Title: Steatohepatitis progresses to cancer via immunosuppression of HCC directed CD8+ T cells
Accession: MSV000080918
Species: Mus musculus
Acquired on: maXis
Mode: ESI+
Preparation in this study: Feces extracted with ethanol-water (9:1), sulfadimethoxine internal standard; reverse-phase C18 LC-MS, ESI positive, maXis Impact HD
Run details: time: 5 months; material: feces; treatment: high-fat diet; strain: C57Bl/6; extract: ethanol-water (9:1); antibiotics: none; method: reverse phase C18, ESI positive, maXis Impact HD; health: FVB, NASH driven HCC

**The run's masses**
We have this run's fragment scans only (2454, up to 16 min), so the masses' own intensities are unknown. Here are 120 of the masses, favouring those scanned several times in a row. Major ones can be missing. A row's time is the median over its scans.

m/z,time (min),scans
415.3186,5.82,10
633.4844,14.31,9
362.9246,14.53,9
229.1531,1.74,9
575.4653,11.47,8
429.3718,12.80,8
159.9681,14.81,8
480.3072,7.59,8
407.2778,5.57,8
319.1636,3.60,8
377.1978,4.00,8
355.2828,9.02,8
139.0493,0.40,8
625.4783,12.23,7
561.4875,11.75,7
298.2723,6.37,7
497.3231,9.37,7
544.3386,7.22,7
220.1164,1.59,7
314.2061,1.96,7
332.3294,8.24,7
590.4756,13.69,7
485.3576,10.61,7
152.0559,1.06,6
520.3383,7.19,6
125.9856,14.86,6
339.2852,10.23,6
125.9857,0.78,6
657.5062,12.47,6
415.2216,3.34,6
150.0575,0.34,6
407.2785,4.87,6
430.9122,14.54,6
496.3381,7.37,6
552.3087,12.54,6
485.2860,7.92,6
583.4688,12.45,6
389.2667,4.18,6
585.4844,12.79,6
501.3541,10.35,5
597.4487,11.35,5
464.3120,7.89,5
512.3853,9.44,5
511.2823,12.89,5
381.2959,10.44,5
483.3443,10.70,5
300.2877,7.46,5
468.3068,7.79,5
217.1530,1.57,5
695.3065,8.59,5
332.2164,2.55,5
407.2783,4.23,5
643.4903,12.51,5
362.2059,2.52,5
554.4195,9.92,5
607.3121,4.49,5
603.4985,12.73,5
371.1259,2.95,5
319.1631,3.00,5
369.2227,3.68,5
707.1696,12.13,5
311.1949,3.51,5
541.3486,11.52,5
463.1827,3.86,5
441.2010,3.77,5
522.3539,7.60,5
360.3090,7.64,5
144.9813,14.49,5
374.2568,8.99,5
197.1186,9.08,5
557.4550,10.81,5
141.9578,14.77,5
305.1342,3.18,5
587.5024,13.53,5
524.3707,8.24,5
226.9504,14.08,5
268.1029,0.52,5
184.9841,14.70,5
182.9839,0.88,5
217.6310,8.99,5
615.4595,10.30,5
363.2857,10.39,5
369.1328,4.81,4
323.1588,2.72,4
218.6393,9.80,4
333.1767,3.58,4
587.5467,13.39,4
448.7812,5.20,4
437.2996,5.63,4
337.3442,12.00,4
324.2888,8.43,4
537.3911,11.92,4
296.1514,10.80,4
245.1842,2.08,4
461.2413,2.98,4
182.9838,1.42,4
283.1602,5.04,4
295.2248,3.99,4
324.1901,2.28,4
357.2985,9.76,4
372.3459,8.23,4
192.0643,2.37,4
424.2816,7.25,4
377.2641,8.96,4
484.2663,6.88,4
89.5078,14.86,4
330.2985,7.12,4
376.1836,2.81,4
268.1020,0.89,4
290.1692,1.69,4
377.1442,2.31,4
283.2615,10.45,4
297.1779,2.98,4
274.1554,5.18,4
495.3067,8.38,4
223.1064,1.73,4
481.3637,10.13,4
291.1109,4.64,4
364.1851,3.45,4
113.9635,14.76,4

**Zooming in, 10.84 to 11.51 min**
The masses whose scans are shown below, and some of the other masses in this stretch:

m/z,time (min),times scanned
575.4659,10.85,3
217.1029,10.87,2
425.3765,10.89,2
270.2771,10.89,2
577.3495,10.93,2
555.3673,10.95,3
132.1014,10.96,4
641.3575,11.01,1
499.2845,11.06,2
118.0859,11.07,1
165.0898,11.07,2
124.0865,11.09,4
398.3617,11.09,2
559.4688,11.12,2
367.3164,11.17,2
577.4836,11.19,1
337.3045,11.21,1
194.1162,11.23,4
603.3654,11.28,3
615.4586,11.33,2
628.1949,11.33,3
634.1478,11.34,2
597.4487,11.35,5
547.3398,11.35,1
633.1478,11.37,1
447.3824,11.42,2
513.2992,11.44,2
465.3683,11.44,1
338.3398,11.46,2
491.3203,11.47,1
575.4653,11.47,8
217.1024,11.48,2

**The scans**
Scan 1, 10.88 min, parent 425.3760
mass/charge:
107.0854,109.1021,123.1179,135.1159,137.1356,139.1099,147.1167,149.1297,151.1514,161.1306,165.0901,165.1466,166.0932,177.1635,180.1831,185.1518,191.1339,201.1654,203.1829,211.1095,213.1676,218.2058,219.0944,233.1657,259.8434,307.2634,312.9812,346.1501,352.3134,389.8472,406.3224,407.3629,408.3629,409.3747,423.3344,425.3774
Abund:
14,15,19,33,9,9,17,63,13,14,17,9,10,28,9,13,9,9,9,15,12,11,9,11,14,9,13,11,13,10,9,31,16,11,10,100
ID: Best ion formula, uncertain: C30H49O+.

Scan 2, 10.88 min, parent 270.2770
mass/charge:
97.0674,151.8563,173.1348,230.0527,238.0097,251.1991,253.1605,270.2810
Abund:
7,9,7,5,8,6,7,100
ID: The ion is C17H36NO+. A better scan would help confirm this.

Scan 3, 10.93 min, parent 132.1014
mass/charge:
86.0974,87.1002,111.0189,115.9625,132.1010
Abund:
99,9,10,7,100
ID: C6H14NO2+; most likely C6H13NO2 as [M+H]+. No structure assigned. A better scan would help confirm this.
Chance of each structure for C6H13NO2 [M+H]+:
  0.47 Leucine, CC(C)CC(N)C(=O)O
  0.06 Isoleucine, CCC(C)C(N)C(=O)O
  0.47 not listed
Fragment ions:
  86.0974 = C5H12N+ (CH2O2 lost)
  132.1010 = C6H14NO2+ precursor

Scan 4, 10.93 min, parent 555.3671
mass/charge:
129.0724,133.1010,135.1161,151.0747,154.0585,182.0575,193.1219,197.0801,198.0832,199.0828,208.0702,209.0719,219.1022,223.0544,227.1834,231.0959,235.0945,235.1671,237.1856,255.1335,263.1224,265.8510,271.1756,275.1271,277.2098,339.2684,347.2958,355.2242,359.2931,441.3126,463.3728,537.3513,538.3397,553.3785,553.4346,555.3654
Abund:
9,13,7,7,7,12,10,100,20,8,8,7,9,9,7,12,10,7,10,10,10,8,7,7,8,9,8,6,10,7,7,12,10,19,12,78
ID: Best ion formula, uncertain: C34H51O6+. A better scan would help confirm this.
Fragment ions:
  133.1010 = C10H13+
  135.1161 = C10H15+
  151.0747 = C9H11O2+
  193.1219 = C12H17O2+
  197.0801 = C10H13O4+
  219.1022 = C13H15O3+
  235.0945 = C13H15O4+
  235.1671 = C15H23O2+
  237.1856 = C15H25O2+
  275.1271 = C16H19O4+
  339.2684 = C24H35O+
  347.2958 = C23H39O2+
  355.2242 = C23H31O3+
  359.2931 = C24H39O2+ (C10H12O4 lost)
  441.3126 = C32H41O+
  537.3513 = C34H49O5+ (H2O lost)
  555.3654 = C34H51O6+ precursor

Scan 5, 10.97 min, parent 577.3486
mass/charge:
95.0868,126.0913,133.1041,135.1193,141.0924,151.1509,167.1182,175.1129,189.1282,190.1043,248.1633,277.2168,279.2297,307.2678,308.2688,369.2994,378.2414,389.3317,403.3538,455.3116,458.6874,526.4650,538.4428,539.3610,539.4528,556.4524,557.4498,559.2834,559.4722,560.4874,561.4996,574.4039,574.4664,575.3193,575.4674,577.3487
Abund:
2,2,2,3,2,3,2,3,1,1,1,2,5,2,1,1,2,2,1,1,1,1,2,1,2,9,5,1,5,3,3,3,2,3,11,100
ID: Best ion formula, uncertain: C34H50NaO6+. This ion alone may not settle the call.

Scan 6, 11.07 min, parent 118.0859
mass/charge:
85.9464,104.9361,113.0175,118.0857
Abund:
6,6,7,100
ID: Best ion formula, uncertain: C5H12NO2+.

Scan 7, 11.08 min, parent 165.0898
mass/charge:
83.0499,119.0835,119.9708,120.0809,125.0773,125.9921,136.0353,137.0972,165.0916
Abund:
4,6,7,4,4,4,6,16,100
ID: Losses from the precursor: CH2O2 to 119.0835.

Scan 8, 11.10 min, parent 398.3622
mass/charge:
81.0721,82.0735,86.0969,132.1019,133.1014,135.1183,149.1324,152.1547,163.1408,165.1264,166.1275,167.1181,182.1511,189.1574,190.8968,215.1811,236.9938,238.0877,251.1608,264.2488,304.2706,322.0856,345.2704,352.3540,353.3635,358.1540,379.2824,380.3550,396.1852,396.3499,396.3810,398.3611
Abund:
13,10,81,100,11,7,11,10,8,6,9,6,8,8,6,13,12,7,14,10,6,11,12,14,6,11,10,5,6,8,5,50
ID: Tentatively 4-methyl-2-(octadecanoylamino)pentanoic acid, CCCCCCCCCCCCCCCCCC(=O)NC(CC(C)C)C(=O)O or a related isomer (C24H47NO3, [M+H]+).
Chance of each structure for C24H47NO3 [M+H]+:
  0.19 4-methyl-2-(octadecanoylamino)pentanoic acid, CCCCCCCCCCCCCCCCCC(=O)NC(CC(C)C)C(=O)O
  0.81 not listed
Fragment ions:
  86.0969 = C5H12N+
  132.1019 = C6H14NO2+
  133.1014 = C10H13+
  149.1324 = C11H17+
  165.1264 = C11H17O+
  182.1511 = C11H20NO+
  352.3540 = C23H46NO+ (CH2O2 lost)
  398.3611 = C24H48NO3+ precursor

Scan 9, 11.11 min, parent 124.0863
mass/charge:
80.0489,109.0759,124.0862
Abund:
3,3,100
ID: C6H10N3+; most likely C6H9N3 as [M+H]+. No structure assigned. A better scan would help confirm this.
Chance of each structure for C6H9N3 [M+H]+:
  0.22 benzene-1,3,5-triamine, Nc1cc(N)cc(N)c1
  0.05 benzene-1,2,4-triamine, Nc1ccc(N)c(N)c1
  0.73 not listed
Fragment ions:
  80.0489 = C5H6N+ (CH4N2 lost)
  124.0862 = C6H10N3+ precursor

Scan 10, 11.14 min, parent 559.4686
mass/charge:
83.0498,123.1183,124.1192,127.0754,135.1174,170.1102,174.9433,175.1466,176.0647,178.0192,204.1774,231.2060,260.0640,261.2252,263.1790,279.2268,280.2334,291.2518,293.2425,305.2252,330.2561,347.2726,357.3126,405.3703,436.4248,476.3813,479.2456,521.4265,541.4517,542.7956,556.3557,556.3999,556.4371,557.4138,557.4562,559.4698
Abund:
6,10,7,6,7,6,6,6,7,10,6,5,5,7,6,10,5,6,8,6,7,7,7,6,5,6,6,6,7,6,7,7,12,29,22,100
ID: Best ion formula, uncertain: C36H63O4+. A better scan would help confirm this.

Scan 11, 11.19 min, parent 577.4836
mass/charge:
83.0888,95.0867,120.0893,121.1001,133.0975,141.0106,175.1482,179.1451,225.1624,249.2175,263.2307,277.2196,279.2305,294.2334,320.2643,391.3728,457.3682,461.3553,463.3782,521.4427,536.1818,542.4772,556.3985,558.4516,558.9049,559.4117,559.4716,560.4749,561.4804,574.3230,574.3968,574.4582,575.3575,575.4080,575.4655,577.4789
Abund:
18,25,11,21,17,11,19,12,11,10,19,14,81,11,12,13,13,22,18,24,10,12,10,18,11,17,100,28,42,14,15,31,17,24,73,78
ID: Best ion formula, uncertain: C36H65O5+. A better scan would help confirm this.

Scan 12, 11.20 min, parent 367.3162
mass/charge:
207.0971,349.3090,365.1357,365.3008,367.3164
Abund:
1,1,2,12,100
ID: Best ion formula, uncertain: C21H44NaO3+. This ion alone may not settle the call.

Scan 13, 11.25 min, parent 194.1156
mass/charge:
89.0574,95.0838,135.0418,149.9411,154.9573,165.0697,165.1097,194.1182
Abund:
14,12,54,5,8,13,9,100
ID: Best ion formula, uncertain: C11H16NO2+. A better scan would help confirm this.
Fragment ions:
  95.0838 = C7H11+ (C4H5NO2 lost)
  135.0418 = C8H7O2+ (C3H9N lost)
  194.1182 = C11H16NO2+ precursor

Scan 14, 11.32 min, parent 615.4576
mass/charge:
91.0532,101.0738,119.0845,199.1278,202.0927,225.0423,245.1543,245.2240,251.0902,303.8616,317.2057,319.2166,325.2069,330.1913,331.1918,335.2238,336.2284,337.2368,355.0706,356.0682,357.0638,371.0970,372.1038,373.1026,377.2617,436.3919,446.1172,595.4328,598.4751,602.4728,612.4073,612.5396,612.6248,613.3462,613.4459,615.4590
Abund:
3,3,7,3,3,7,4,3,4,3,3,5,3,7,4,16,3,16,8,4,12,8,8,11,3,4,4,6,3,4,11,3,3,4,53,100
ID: Best ion formula, uncertain: C36H64NaO6+. A better scan would help confirm this.

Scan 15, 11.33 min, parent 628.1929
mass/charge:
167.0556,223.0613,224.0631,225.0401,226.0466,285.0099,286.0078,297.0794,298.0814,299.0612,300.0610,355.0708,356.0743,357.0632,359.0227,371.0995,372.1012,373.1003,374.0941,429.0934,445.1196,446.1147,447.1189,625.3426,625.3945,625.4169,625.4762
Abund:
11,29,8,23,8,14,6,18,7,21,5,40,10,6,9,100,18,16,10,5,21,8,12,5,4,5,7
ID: Reads as siloxane background ion.

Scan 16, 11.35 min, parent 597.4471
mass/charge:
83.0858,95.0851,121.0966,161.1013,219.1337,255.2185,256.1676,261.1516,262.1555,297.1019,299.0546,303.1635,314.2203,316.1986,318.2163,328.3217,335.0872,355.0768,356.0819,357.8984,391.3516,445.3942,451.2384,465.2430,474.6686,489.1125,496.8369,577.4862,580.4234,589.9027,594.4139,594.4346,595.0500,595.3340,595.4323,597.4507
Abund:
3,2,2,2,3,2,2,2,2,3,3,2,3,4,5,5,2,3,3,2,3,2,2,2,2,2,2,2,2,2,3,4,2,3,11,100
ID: Best ion formula, uncertain: C38H61O5+. A better scan would help confirm this.

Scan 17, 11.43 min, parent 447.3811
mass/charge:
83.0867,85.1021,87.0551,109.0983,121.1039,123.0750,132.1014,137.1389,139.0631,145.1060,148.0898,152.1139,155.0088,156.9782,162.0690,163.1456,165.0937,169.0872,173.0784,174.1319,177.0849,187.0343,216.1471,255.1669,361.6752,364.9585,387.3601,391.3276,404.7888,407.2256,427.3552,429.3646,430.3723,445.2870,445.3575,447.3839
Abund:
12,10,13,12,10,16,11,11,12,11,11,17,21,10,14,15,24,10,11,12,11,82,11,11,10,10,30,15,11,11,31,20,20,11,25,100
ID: Best ion formula, uncertain: C29H51O3+. Much of the strong signal is not assigned to this ion.

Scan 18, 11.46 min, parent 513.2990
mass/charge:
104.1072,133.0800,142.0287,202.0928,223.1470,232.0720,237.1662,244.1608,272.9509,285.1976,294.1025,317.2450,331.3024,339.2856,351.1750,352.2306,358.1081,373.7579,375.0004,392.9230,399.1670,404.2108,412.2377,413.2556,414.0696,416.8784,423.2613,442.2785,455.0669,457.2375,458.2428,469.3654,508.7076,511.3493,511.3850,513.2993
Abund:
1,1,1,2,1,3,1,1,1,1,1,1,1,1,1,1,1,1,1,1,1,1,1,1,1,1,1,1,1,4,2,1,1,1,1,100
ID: Losses from the precursor: C4H8 to 457.2375. Small ions: 104.1072 C5H14NO+.

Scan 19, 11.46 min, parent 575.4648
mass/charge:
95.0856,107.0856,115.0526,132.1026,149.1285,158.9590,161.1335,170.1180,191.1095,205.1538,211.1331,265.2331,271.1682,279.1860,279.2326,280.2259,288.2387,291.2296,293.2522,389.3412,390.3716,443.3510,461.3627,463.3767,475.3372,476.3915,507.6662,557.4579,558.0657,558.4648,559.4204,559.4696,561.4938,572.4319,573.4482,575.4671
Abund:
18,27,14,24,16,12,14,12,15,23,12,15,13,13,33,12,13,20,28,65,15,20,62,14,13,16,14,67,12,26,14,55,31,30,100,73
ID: Best ion formula, uncertain: C36H63O5+.

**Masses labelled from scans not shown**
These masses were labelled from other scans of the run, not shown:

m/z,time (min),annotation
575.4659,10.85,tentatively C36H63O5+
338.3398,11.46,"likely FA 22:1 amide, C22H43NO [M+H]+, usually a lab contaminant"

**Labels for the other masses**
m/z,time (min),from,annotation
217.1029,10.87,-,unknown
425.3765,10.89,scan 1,tentatively C30H49O+
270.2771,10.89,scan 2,probably C17H36NO+
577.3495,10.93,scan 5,tentatively C34H50NaO6+
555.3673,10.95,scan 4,tentatively C34H51O6+
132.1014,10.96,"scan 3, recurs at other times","probably C6H13NO2 [M+H]+ (perhaps background, or a peak's tail)"
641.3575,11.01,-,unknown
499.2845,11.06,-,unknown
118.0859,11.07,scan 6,tentatively C5H12NO2+
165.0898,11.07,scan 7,unknown
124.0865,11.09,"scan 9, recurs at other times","probably C6H9N3 [M+H]+ (perhaps background, or a peak's tail)"
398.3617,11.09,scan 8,"tentatively 4-methyl-2-(octadecanoylamino)pentanoic acid or an isomer, C24H47NO3 [M+H]+"
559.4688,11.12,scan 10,tentatively C36H63O4+
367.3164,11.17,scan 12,tentatively C21H44NaO3+
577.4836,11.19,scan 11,tentatively C36H65O5+
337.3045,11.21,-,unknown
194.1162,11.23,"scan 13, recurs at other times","tentatively C11H16NO2+ (perhaps background, or a peak's tail)"
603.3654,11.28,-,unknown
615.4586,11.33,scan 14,tentatively C36H64NaO6+
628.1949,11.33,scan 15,probably a siloxane background ion
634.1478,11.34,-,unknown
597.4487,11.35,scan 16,tentatively C38H61O5+
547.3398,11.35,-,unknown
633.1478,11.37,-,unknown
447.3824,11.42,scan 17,tentatively C29H51O3+ (the spectrum may be mixed)
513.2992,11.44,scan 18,unknown
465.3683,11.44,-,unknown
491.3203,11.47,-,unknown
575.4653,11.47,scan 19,tentatively C36H63O5+
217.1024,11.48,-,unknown